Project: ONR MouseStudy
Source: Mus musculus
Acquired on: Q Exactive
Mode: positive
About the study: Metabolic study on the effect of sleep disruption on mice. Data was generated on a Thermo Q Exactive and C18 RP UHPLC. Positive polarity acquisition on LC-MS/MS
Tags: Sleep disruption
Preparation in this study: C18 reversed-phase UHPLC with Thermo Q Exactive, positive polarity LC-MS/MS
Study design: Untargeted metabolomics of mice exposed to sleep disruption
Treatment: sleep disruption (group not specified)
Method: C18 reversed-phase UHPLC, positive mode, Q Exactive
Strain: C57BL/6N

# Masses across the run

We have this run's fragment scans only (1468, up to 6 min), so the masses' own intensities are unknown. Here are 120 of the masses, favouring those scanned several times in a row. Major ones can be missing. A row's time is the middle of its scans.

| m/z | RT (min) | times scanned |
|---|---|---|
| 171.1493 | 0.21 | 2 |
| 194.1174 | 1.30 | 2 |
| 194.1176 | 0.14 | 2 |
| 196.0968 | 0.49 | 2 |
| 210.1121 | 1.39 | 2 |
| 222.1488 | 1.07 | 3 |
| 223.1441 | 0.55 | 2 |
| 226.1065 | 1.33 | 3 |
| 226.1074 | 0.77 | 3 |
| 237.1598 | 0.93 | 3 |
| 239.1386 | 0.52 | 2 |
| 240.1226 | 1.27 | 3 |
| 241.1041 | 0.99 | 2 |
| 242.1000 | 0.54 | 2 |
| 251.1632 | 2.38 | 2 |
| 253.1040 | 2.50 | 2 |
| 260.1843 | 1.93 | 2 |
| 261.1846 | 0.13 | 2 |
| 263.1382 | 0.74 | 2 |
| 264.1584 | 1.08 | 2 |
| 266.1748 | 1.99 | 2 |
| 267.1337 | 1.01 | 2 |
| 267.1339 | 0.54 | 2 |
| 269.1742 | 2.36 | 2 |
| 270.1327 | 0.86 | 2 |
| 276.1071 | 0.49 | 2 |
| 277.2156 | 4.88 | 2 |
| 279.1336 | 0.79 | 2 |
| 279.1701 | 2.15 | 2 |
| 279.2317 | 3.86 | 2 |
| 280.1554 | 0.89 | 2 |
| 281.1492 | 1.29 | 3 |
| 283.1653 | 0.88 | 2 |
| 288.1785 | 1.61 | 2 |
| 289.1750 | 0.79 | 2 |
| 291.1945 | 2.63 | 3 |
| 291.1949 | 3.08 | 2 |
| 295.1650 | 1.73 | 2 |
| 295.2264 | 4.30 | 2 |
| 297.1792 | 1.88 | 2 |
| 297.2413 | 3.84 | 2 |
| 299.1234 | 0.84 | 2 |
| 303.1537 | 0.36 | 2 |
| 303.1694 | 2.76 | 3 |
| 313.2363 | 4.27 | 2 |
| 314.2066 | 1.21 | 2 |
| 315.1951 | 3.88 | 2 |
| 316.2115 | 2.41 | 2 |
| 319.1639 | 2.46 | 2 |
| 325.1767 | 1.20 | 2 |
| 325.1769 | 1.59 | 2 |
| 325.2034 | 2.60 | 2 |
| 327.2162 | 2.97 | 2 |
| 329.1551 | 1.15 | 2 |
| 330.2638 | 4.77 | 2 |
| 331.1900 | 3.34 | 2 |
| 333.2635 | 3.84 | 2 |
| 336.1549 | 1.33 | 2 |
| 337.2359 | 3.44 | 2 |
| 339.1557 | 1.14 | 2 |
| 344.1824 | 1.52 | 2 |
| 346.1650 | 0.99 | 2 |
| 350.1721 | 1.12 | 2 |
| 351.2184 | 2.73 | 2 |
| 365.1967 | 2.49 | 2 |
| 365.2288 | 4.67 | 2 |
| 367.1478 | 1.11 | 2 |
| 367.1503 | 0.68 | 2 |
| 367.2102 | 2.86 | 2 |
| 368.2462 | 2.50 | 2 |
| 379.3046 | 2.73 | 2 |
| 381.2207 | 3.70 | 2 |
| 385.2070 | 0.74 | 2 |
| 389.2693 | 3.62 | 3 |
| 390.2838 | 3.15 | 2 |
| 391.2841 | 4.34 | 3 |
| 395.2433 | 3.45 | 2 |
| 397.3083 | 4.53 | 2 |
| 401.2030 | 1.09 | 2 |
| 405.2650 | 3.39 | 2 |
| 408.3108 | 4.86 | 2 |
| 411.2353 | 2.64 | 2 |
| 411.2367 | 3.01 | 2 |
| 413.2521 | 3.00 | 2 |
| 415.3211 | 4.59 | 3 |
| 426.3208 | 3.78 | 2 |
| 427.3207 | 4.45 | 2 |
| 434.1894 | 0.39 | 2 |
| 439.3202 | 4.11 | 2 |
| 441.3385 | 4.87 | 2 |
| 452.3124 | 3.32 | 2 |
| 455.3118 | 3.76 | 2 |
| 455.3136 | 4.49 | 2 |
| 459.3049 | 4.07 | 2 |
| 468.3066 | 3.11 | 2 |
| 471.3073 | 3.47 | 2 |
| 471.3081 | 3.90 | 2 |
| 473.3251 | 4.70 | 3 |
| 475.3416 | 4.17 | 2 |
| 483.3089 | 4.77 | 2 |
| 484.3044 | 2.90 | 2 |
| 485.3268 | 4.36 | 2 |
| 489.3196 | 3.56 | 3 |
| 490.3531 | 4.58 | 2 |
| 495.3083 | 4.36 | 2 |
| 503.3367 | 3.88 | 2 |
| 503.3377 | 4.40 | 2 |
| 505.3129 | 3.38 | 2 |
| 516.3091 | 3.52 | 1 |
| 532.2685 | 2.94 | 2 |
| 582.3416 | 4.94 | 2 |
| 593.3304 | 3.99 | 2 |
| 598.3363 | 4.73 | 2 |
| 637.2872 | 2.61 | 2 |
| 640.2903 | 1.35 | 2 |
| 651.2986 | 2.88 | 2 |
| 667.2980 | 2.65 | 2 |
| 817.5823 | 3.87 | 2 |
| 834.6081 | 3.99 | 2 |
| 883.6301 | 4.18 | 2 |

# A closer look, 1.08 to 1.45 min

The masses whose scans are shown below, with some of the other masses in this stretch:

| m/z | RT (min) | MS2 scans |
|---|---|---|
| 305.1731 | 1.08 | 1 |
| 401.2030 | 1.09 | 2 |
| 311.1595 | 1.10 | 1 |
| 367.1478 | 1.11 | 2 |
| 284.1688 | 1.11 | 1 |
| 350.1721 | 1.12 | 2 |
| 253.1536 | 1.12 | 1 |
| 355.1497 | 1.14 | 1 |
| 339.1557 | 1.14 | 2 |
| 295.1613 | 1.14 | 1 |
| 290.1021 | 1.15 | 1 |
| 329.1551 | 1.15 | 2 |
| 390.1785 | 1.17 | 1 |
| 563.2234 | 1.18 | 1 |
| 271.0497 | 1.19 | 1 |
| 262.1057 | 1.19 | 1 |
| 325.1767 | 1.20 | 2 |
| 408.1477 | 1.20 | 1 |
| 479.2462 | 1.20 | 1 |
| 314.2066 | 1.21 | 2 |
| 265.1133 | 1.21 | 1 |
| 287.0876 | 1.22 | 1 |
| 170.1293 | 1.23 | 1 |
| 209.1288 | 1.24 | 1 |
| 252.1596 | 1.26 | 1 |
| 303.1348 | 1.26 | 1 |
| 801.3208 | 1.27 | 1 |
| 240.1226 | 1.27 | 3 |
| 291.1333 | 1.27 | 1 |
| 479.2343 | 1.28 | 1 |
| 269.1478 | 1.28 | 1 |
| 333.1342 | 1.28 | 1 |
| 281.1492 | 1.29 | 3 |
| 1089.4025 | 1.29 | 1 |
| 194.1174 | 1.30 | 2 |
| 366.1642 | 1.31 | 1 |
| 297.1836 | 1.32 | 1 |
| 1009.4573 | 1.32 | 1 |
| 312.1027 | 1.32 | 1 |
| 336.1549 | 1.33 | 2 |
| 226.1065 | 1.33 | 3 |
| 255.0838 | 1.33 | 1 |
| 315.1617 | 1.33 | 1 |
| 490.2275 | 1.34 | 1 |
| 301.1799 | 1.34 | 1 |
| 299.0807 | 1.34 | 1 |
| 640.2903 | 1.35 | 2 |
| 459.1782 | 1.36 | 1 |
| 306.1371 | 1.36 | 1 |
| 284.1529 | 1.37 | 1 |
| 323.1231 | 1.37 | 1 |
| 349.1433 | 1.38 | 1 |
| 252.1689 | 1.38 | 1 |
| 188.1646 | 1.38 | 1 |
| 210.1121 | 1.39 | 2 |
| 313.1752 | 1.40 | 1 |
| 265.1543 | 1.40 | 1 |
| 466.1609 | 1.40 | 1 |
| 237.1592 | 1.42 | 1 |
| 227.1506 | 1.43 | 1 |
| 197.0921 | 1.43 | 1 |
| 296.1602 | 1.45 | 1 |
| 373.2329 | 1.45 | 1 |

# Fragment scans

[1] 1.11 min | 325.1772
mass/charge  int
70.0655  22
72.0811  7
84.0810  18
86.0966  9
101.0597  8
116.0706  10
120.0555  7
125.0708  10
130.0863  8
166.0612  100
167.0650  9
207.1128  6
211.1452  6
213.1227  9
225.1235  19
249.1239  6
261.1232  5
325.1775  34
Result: Ion formula probably C17H21N6O+. Another ion of the same compound would help confirm this.

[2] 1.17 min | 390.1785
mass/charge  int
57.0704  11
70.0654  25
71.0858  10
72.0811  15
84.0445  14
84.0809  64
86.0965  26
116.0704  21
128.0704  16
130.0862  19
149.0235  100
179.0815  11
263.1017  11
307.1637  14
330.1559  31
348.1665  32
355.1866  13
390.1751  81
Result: Small ions: 116.0704 C5H10NO2+, 86.0965 C5H12N+, 84.0809 C5H10N+, 84.0445 C4H6NO+, 72.0811 C4H10N+, 71.0858 C5H11+, 70.0654 C4H8N+, 57.0704 C4H9+. Commonly read as 86.0965 (leucine or isoleucine immonium), 84.0809 (lysine or pipecolate immonium), 70.0654 (proline immonium), though other structures fit. Ranked ion formulas (unconfirmed): C21H25N3NaO3+, score 0.09. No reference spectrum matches.

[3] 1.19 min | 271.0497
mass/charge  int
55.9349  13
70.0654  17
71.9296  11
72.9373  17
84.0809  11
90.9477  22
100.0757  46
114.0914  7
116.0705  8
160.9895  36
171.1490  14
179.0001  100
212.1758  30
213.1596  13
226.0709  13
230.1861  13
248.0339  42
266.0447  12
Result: Likely iron adduct ion: FeC10H17NO4+. Confidence 0.81.

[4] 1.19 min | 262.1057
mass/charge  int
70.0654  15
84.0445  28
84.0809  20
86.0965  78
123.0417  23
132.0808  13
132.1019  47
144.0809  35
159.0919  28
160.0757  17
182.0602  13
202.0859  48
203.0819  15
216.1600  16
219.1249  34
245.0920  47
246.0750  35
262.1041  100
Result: C12H17NNaO4+; most likely C12H17NO4 as [M+Na]+. No structure assigned. Confidence 0.71.
Peak assignments:
- 70.0654 C4H8N+ (loss of C8H9NaO4)
- 84.0445 C4H6NO+ (loss of C8H11NaO3)
- 84.0809 C5H10N+ (loss of C7H7NaO4)
- 86.0965 C5H12N+ (loss of C7H5NaO4)
- 123.0417 C5H8NaO2+ (loss of C7H9NO2)
- 132.0808 C9H10N+ (loss of C3H7NaO4)
- 132.1019 C6H14NO2+ (loss of C6H3NaO2)
- 144.0809 C10H10N+
- 160.0757 C10H10NO+
- 202.0859 C12H12NO2+
- 246.0750 C11H13NNaO4+ (loss of CH4)
- 262.1041 precursor
Structure candidates for C12H17NO4 [M+Na]+, most likely first:
- Methyldopate, CCOC(=O)C(C)(N)Cc1ccc(O)c(O)c1 0.17
- not listed 0.83

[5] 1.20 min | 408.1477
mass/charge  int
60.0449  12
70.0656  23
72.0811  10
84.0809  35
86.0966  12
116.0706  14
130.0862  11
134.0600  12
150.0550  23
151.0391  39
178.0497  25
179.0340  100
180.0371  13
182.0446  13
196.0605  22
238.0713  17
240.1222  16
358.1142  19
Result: C16H26NO11+; most likely C16H25NO11 as [M+H]+. No structure assigned. Confidence 0.87. Likely class: Organooxygen compounds.
Peak assignments:
- 60.0449 C2H6NO+
- 70.0656 C4H8N+
- 72.0811 C4H10N+
- 84.0809 C5H10N+
- 86.0966 C5H12N+
- 116.0706 C5H10NO2+
- 130.0862 C6H12NO2+
- 134.0600 C8H8NO+
- 150.0550 C8H8NO2+
- 151.0391 C8H7O3+
- 178.0497 C9H8NO3+
- 179.0340 C9H7O4+
- 182.0446 C8H8NO4+
- 196.0605 C9H10NO4+
- 240.1222 C12H18NO4+ (loss of C4H8O7)
- 358.1142 C15H20NO9+
Structure candidates for C16H25NO11 [M+H]+, most likely first:
- COC1(C(=O)O)CC(O)C(NC(C)=O)C(C(OC(C)=O)C(O)COC(C)=O)O1 (in silico) 0.08
- COC1(C(=O)O)CC(OC(C)=O)C(NC(C)=O)C(C(O)C(O)COC(C)=O)O1 0.04
- not listed 0.88

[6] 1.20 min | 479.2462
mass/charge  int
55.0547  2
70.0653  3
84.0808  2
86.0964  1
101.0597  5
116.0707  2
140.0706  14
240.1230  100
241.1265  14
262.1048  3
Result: No formula scored well. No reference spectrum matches.

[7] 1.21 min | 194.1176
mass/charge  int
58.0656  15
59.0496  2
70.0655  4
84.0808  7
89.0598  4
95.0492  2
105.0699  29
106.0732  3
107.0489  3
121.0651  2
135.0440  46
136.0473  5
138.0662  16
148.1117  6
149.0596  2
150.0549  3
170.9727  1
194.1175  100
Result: C11H16NO2+; most likely C11H15NO2 as [M+H]+. No structure assigned. Confidence 0.85.
Peak assignments:
- 58.0656 C3H8N+ (loss of C8H8O2)
- 59.0496 C3H7O+ (loss of C8H9NO)
- 70.0655 C4H8N+ (loss of C7H8O2)
- 84.0808 C5H10N+ (loss of C6H6O2)
- 95.0492 C6H7O+ (loss of C5H9NO)
- 105.0699 C8H9+ (loss of C3H7NO2)
- 107.0489 C7H7O+ (loss of C4H9NO)
- 121.0651 C8H9O+ (loss of C3H7NO)
- 135.0440 C8H7O2+ (loss of C3H9N)
- 148.1117 C10H14N+ (loss of CH2O2)
- 149.0596 C9H9O2+ (loss of C2H7N)
- 150.0549 C8H8NO2+ (loss of C3H8)
- 194.1175 precursor
Structure candidates for C11H15NO2 [M+H]+, most likely first:
- 3,4-Methylenedioxy-N-methylamphetamine (MDMA), CNC(C)Cc1ccc2c(c1)OCO2 0.15
- not listed 0.85

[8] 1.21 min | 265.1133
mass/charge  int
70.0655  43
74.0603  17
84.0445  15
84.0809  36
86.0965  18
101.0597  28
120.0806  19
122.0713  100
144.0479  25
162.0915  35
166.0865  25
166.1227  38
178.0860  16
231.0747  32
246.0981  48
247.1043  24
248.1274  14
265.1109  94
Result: Small ions: 120.0806 C8H10N+, 86.0965 C5H12N+, 84.0809 C5H10N+, 84.0445 C4H6NO+, 74.0603 C3H8NO+, 70.0655 C4H8N+. Commonly read as 120.0806 (phenylalanine immonium), 86.0965 (leucine or isoleucine immonium), 84.0809 (lysine or pipecolate immonium), though other structures fit. No formula scored well. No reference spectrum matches.

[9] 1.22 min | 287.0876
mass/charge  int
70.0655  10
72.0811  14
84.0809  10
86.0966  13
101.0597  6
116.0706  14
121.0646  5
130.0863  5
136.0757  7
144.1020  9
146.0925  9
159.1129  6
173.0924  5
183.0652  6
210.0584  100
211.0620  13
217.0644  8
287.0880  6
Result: Small ions: 144.1020 C7H14NO2+, 130.0863 C6H12NO2+, 116.0706 C5H10NO2+, 101.0597 C5H9O2+, 86.0966 C5H12N+, 84.0809 C5H10N+, 72.0811 C4H10N+, 70.0655 C4H8N+. Ranked ion formulas (unconfirmed): C12H19N2O2S2+, score 0.29. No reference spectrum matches.

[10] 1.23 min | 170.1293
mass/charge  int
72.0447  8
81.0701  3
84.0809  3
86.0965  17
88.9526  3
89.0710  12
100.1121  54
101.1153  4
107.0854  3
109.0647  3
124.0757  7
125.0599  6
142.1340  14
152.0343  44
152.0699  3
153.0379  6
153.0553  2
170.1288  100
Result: Ion formula probably C8H16N3O+. Confidence 0.50.
Peak assignments:
- 72.0447 C3H6NO+ (loss of C5H10N2)
- 81.0701 C6H9+ (loss of C2H7N3O)
- 84.0809 C5H10N+ (loss of C3H6N2O)
- 86.0965 C5H12N+ (loss of C3H4N2O)
- 89.0710 C3H9N2O+ (loss of C5H7N)
- 100.1121 C6H14N+ (loss of C2H2N2O)
- 109.0647 C7H9O+ (loss of CH7N3)
- 124.0757 C7H10NO+ (loss of CH6N2)
- 142.1340 C7H16N3+ (loss of CO)
- 170.1288 precursor

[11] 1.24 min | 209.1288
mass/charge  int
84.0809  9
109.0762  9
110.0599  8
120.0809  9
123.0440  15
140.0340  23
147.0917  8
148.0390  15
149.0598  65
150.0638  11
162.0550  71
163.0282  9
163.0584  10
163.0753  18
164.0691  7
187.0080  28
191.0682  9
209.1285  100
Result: Composition C11H17N2O2+; not identified further. A better scan would help confirm this.

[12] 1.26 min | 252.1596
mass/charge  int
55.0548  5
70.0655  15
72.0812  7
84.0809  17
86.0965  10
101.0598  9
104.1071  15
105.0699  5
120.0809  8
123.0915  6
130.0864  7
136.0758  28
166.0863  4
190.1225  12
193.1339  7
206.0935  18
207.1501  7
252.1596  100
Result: Ion formula probably C14H22NO3+. A better scan would help confirm this. Confidence 0.78.
Peak assignments:
- 55.0548 C4H7+ (loss of C10H15NO3)
- 70.0655 C4H8N+ (loss of C10H14O3)
- 72.0812 C4H10N+ (loss of C10H12O3)
- 84.0809 C5H10N+ (loss of C9H12O3)
- 86.0965 C5H12N+ (loss of C9H10O3)
- 101.0598 C5H9O2+ (loss of C9H13NO)
- 104.1071 C5H14NO+ (loss of C9H8O2)
- 105.0699 C8H9+ (loss of C6H13NO3)
- 120.0809 C8H10N+ (loss of C6H12O3)
- 130.0864 C6H12NO2+ (loss of C8H10O)
- 136.0758 C8H10NO+ (loss of C6H12O2)
- 166.0863 C9H12NO2+ (loss of C5H10O)
- 190.1225 C12H16NO+ (loss of C2H6O2)
- 206.0935 C12H14O3+•
- 252.1596 precursor

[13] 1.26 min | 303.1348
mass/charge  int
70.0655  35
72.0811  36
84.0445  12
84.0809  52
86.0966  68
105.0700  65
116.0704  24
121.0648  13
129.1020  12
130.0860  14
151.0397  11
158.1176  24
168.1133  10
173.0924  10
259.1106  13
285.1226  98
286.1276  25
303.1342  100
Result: C16H19N2O4+; most likely C16H18N2O4 as [M+H]+. No structure assigned. A better scan would help confirm this. Confidence 0.74.
Peak assignments:
- 70.0655 C4H8N+
- 72.0811 C4H10N+
- 84.0445 C4H6NO+
- 84.0809 C5H10N+
- 86.0966 C5H12N+
- 105.0700 C8H9+ (loss of C8H10N2O4)
- 116.0704 C5H10NO2+ (loss of C11H9NO2)
- 121.0648 C8H9O+ (loss of C8H10N2O3)
- 129.1020 C6H13N2O+ (loss of C10H6O3)
- 130.0860 C6H12NO2+ (loss of C10H7NO2)
- 151.0397 C8H7O3+ (loss of C8H12N2O)
- 173.0924 C7H13N2O3+ (loss of C9H6O)
- 285.1226 C16H17N2O3+ (loss of H2O)
- 303.1342 precursor

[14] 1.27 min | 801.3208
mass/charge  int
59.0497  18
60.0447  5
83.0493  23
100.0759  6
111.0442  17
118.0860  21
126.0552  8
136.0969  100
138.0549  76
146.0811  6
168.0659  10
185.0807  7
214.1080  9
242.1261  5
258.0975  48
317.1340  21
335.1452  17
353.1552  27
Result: Small ions: 168.0659 C8H10NO3+, 146.0811 C6H12NO3+, 136.0969 C5H14NO3+, 126.0552 C6H8NO2+, 118.0860 C5H12NO2+, 111.0442 C6H7O2+, 100.0759 C5H10NO+, 83.0493 C5H7O+, 60.0447 C2H6NO+, 59.0497 C3H7O+. No formula scored well. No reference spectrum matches.

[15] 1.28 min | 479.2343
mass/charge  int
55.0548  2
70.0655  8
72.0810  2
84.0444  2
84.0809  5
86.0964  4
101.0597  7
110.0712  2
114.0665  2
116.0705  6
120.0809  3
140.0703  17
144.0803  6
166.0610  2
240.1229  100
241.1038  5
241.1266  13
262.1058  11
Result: Possibly a dimer of the ion at 240.1229. Small ions: 144.0803 C10H10N+, 116.0705 C5H10NO2+, 101.0597 C5H9O2+, 84.0809 C5H10N+, 70.0655 C4H8N+. Ranked ion formulas (unconfirmed): C19H35N4O10+, score 0.13. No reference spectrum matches.

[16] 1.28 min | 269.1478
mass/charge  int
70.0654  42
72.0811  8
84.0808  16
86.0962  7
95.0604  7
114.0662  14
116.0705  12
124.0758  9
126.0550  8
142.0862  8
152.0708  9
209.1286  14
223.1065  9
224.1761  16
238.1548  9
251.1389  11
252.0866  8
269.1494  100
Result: Mass differences fit C2H6O to 223.1065. Small ions: 152.0708 C8H10NO2+, 126.0550 C6H8NO2+, 124.0758 C7H10NO+, 116.0705 C5H10NO2+, 95.0604 C5H7N2+, 86.0962 C5H12N+, 84.0808 C5H10N+, 72.0811 C4H10N+, 70.0654 C4H8N+. Commonly read as 86.0962 (leucine or isoleucine immonium), 84.0808 (lysine or pipecolate immonium), 70.0654 (proline immonium), though other structures fit. No formula scored well. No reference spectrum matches.

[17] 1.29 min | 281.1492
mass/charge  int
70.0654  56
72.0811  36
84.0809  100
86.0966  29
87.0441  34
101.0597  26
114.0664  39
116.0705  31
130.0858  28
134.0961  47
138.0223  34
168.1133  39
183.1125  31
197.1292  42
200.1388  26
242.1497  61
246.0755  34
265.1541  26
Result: C14H21N2O4+; most likely C14H20N2O4 as [M+H]+. No structure assigned. A better scan would help confirm this. Confidence 0.75.
Peak assignments:
- 70.0654 C4H8N+
- 72.0811 C4H10N+
- 84.0809 C5H10N+ (loss of C9H11NO4)
- 86.0966 C5H12N+ (loss of C9H9NO4)
- 87.0441 C4H7O2+ (loss of C10H14N2O2)
- 101.0597 C5H9O2+ (loss of C9H12N2O2)
- 116.0705 C5H10NO2+ (loss of C9H11NO2)
- 130.0858 C6H12NO2+ (loss of C8H9NO2)
- 134.0961 C9H12N+ (loss of C5H9NO4)
- 183.1125 C9H15N2O2+ (loss of C5H6O2)
- 197.1292 C10H17N2O2+ (loss of C4H4O2)

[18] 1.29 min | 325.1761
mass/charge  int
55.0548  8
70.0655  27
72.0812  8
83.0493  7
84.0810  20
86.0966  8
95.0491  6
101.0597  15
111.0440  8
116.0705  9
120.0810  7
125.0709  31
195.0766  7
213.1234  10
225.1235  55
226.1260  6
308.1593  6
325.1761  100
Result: Ion formula probably C16H25N2O5+. Another ion of the same compound would help confirm this. Confidence 0.59.
Peak assignments:
- 55.0548 C4H7+
- 70.0655 C4H8N+
- 72.0812 C4H10N+
- 83.0493 C5H7O+
- 84.0810 C5H10N+
- 86.0966 C5H12N+
- 95.0491 C6H7O+
- 101.0597 C5H9O2+
- 111.0440 C6H7O2+
- 116.0705 C5H10NO2+
- 120.0810 C8H10N+
- 125.0709 C6H9N2O+
- 195.0766 C9H11N2O3+ (loss of C7H14O2)
- 213.1234 C10H17N2O3+ (loss of C6H8O2)
- 225.1235 C11H17N2O3+ (loss of C5H8O2)
- 325.1761 precursor

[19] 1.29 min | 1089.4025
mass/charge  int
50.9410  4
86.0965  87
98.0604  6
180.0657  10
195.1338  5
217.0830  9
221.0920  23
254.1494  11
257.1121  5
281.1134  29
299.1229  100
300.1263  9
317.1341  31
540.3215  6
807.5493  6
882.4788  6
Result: Small ions: 98.0604 C5H8NO+, 86.0965 C5H12N+. Commonly read as 86.0965 (leucine or isoleucine immonium), though other structures fit. No formula scored well. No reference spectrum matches.

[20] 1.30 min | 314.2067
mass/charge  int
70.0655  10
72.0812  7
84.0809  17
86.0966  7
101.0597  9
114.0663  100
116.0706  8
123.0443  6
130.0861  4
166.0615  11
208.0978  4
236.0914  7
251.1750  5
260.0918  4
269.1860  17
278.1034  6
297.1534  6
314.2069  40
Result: C15H28N3O4+; most likely C15H27N3O4 as [M+H]+. No structure assigned. Confidence 0.78.
Peak assignments:
- 70.0655 C4H8N+
- 72.0812 C4H10N+
- 84.0809 C5H10N+
- 86.0966 C5H12N+
- 101.0597 C5H9O2+
- 114.0663 C4H8N3O+
- 123.0443 C7H7O2+ (loss of C8H21N3O2)
- 130.0861 C6H12NO2+ (loss of C9H16N2O2)
- 166.0615 C7H8N3O2+
- 251.1750 C14H23N2O2+ (loss of CH5NO2)
- 269.1860 C14H25N2O3+ (loss of CH3NO)
- 314.2069 precursor
Structure candidates for C15H27N3O4 [M+H]+, most likely first:
- Val-Val-Pro, CC(C)C(N)C(=O)NC(C(=O)N1CCCC1C(=O)O)C(C)C 0.46
- not listed 0.54

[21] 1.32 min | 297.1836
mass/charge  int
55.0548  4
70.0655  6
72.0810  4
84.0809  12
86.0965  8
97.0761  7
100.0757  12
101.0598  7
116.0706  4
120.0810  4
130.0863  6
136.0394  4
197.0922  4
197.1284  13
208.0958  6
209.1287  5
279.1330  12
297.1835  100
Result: Small ions: 120.0810 C8H10N+, 101.0598 C5H9O2+, 97.0761 C5H9N2+, 86.0965 C5H12N+, 84.0809 C5H10N+, 72.0810 C4H10N+, 70.0655 C4H8N+, 55.0548 C4H7+. Commonly read as 120.0810 (phenylalanine immonium), 86.0965 (leucine or isoleucine immonium), 84.0809 (lysine or pipecolate immonium), though other structures fit. No formula scored well. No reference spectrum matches.

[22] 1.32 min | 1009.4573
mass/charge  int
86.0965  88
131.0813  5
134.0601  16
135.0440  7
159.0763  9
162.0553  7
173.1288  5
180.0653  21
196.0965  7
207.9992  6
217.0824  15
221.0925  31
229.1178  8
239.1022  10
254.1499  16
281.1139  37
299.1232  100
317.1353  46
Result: Small ions: 159.0763 C6H11N2O3+, 131.0813 C5H11N2O2+, 86.0965 C5H12N+. Commonly read as 86.0965 (leucine or isoleucine immonium), though other structures fit. No formula scored well. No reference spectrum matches.

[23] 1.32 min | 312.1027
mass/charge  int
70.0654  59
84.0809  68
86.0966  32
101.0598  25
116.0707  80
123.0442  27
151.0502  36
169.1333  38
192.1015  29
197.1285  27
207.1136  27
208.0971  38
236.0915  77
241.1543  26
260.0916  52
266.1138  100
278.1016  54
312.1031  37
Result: Small ions: 123.0442 C7H7O2+, 116.0707 C5H10NO2+, 101.0598 C5H9O2+, 86.0966 C5H12N+, 84.0809 C5H10N+, 70.0654 C4H8N+. Commonly read as 86.0966 (leucine or isoleucine immonium), 84.0809 (lysine or pipecolate immonium), 70.0654 (proline immonium), though other structures fit. No formula scored well. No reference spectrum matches.

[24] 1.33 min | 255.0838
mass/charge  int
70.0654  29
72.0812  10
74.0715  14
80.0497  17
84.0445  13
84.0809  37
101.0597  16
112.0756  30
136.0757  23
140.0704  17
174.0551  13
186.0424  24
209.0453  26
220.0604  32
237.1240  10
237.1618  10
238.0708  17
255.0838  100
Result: Small ions: 101.0597 C5H9O2+, 84.0809 C5H10N+, 84.0445 C4H6NO+, 80.0497 C5H6N+, 74.0715 C2H8N3+, 72.0812 C4H10N+, 70.0654 C4H8N+. Commonly read as 84.0809 (lysine or pipecolate immonium), 84.0445 (glutamate or glutamine fragment), 70.0654 (proline immonium), though other structures fit. No formula scored well. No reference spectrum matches.

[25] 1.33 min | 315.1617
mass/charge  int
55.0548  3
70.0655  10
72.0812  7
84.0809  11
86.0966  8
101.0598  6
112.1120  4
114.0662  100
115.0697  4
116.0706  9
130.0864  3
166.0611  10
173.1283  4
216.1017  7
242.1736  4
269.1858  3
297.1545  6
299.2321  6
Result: Small ions: 101.0598 C5H9O2+, 86.0966 C5H12N+, 84.0809 C5H10N+, 72.0812 C4H10N+, 70.0655 C4H8N+. No formula scored well. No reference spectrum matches.

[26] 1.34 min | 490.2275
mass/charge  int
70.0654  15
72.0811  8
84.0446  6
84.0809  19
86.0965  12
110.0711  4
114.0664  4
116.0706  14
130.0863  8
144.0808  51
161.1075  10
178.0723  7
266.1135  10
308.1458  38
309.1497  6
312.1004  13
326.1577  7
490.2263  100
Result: Composition C22H36NO11+; not identified further. A better scan would help confirm this. Confidence 0.91.
Peak assignments:
- 70.0654 C4H8N+
- 72.0811 C4H10N+
- 84.0446 C4H6NO+
- 84.0809 C5H10N+
- 86.0965 C5H12N+
- 116.0706 C5H10NO2+
- 130.0863 C6H12NO2+
- 144.0808 C10H10N+
- 266.1135 C14H18O5+•
- 490.2263 precursor
Structure candidates, most likely first:
- C=CC1C(OC2OC(CO)C(O)C(O)C2O)OC=C(C(=O)OC)C1CC(=O)OCC[N+](C)(C)C as [M]+ (in silico) 0.12
- C=C(C)CCOC(=O)CC1C(C(=O)OC)=COC(OC2OC(CO)C(O)C(O)C2O)C1=CC as [M+NH4]+ 0.11
- not listed 0.77

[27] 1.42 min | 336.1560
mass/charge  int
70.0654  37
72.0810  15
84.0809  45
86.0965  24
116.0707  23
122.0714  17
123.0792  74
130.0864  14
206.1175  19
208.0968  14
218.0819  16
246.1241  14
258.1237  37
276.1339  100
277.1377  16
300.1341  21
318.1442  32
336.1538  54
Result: Ion formula probably C16H22N3O5+. Confidence 0.89.
Peak assignments:
- 70.0654 C4H8N+
- 72.0810 C4H10N+
- 84.0809 C5H10N+
- 86.0965 C5H12N+
- 116.0707 C5H10NO2+
- 122.0714 C6H8N3+
- 123.0792 C6H9N3+•
- 130.0864 C6H12NO2+
- 206.1175 C12H16NO2+ (loss of C4H6N2O3)
- 208.0968 C11H14NO3+ (loss of C5H8N2O2)
- 218.0819 C12H12NO3+ (loss of C4H10N2O2)
- 246.1241 C13H16N3O2+ (loss of C3H6O3)
- 258.1237 C14H16N3O2+ (loss of C2H6O3)
- 276.1339 C14H18N3O3+ (loss of C2H4O2)
- 300.1341 C16H18N3O3+ (loss of 2 H2O)
- 318.1442 C16H20N3O4+ (loss of H2O)
- 336.1538 precursor

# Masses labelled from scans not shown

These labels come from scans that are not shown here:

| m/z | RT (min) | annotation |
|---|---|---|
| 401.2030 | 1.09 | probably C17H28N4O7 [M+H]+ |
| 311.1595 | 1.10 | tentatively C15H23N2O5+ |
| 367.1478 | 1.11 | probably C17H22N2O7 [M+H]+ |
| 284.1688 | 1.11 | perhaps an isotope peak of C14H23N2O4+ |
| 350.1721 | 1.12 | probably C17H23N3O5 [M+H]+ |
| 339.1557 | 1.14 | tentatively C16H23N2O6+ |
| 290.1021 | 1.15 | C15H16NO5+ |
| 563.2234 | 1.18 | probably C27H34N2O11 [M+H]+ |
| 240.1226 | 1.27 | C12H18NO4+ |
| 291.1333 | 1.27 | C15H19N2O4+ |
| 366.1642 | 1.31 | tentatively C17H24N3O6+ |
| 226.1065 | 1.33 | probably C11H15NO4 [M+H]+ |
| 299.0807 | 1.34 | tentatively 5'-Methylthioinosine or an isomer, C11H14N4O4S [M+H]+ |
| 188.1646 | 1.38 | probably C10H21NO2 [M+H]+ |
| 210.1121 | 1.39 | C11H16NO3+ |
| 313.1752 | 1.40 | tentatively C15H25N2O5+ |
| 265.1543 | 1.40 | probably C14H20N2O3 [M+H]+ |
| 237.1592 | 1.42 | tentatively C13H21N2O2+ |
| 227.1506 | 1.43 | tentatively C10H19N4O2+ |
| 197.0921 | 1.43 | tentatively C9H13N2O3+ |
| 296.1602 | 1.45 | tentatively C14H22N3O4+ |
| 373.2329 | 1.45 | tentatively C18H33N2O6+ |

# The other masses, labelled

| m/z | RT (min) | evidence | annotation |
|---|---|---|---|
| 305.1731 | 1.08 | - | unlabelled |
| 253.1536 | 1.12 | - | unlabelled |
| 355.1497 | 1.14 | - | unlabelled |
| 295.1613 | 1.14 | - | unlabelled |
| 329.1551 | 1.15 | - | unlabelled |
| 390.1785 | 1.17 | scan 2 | unlabelled |
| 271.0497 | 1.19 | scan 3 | probably an iron adduct ion |
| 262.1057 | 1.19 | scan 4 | probably C12H17NO4 [M+Na]+ |
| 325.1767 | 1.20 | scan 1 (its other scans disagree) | tentatively C17H21N6O+ |
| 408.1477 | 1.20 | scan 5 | probably C16H25NO11 [M+H]+ |
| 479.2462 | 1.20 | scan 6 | unlabelled |
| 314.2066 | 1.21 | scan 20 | probably C15H27N3O4 [M+H]+ |
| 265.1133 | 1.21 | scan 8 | unlabelled |
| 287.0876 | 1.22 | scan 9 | unlabelled |
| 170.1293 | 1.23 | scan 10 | tentatively C8H16N3O+ |
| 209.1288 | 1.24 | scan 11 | probably C11H17N2O2+ |
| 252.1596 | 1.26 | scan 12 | tentatively C14H22NO3+ |
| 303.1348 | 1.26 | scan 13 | probably C16H18N2O4 [M+H]+ |
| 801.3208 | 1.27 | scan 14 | unlabelled |
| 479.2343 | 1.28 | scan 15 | unlabelled |
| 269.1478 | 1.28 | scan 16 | unlabelled |
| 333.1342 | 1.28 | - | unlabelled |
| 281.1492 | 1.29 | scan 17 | probably C14H20N2O4 [M+H]+ |
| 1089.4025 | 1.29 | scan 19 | unlabelled |
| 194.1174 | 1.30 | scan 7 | probably C11H15NO2 [M+H]+ |
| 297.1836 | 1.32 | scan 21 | unlabelled |
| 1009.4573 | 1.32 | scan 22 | unlabelled |
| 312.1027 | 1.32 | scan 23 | unlabelled |
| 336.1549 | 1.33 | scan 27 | tentatively C16H22N3O5+ |
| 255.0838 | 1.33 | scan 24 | unlabelled |
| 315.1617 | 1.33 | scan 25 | unlabelled |
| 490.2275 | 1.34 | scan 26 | probably C22H36NO11+ |
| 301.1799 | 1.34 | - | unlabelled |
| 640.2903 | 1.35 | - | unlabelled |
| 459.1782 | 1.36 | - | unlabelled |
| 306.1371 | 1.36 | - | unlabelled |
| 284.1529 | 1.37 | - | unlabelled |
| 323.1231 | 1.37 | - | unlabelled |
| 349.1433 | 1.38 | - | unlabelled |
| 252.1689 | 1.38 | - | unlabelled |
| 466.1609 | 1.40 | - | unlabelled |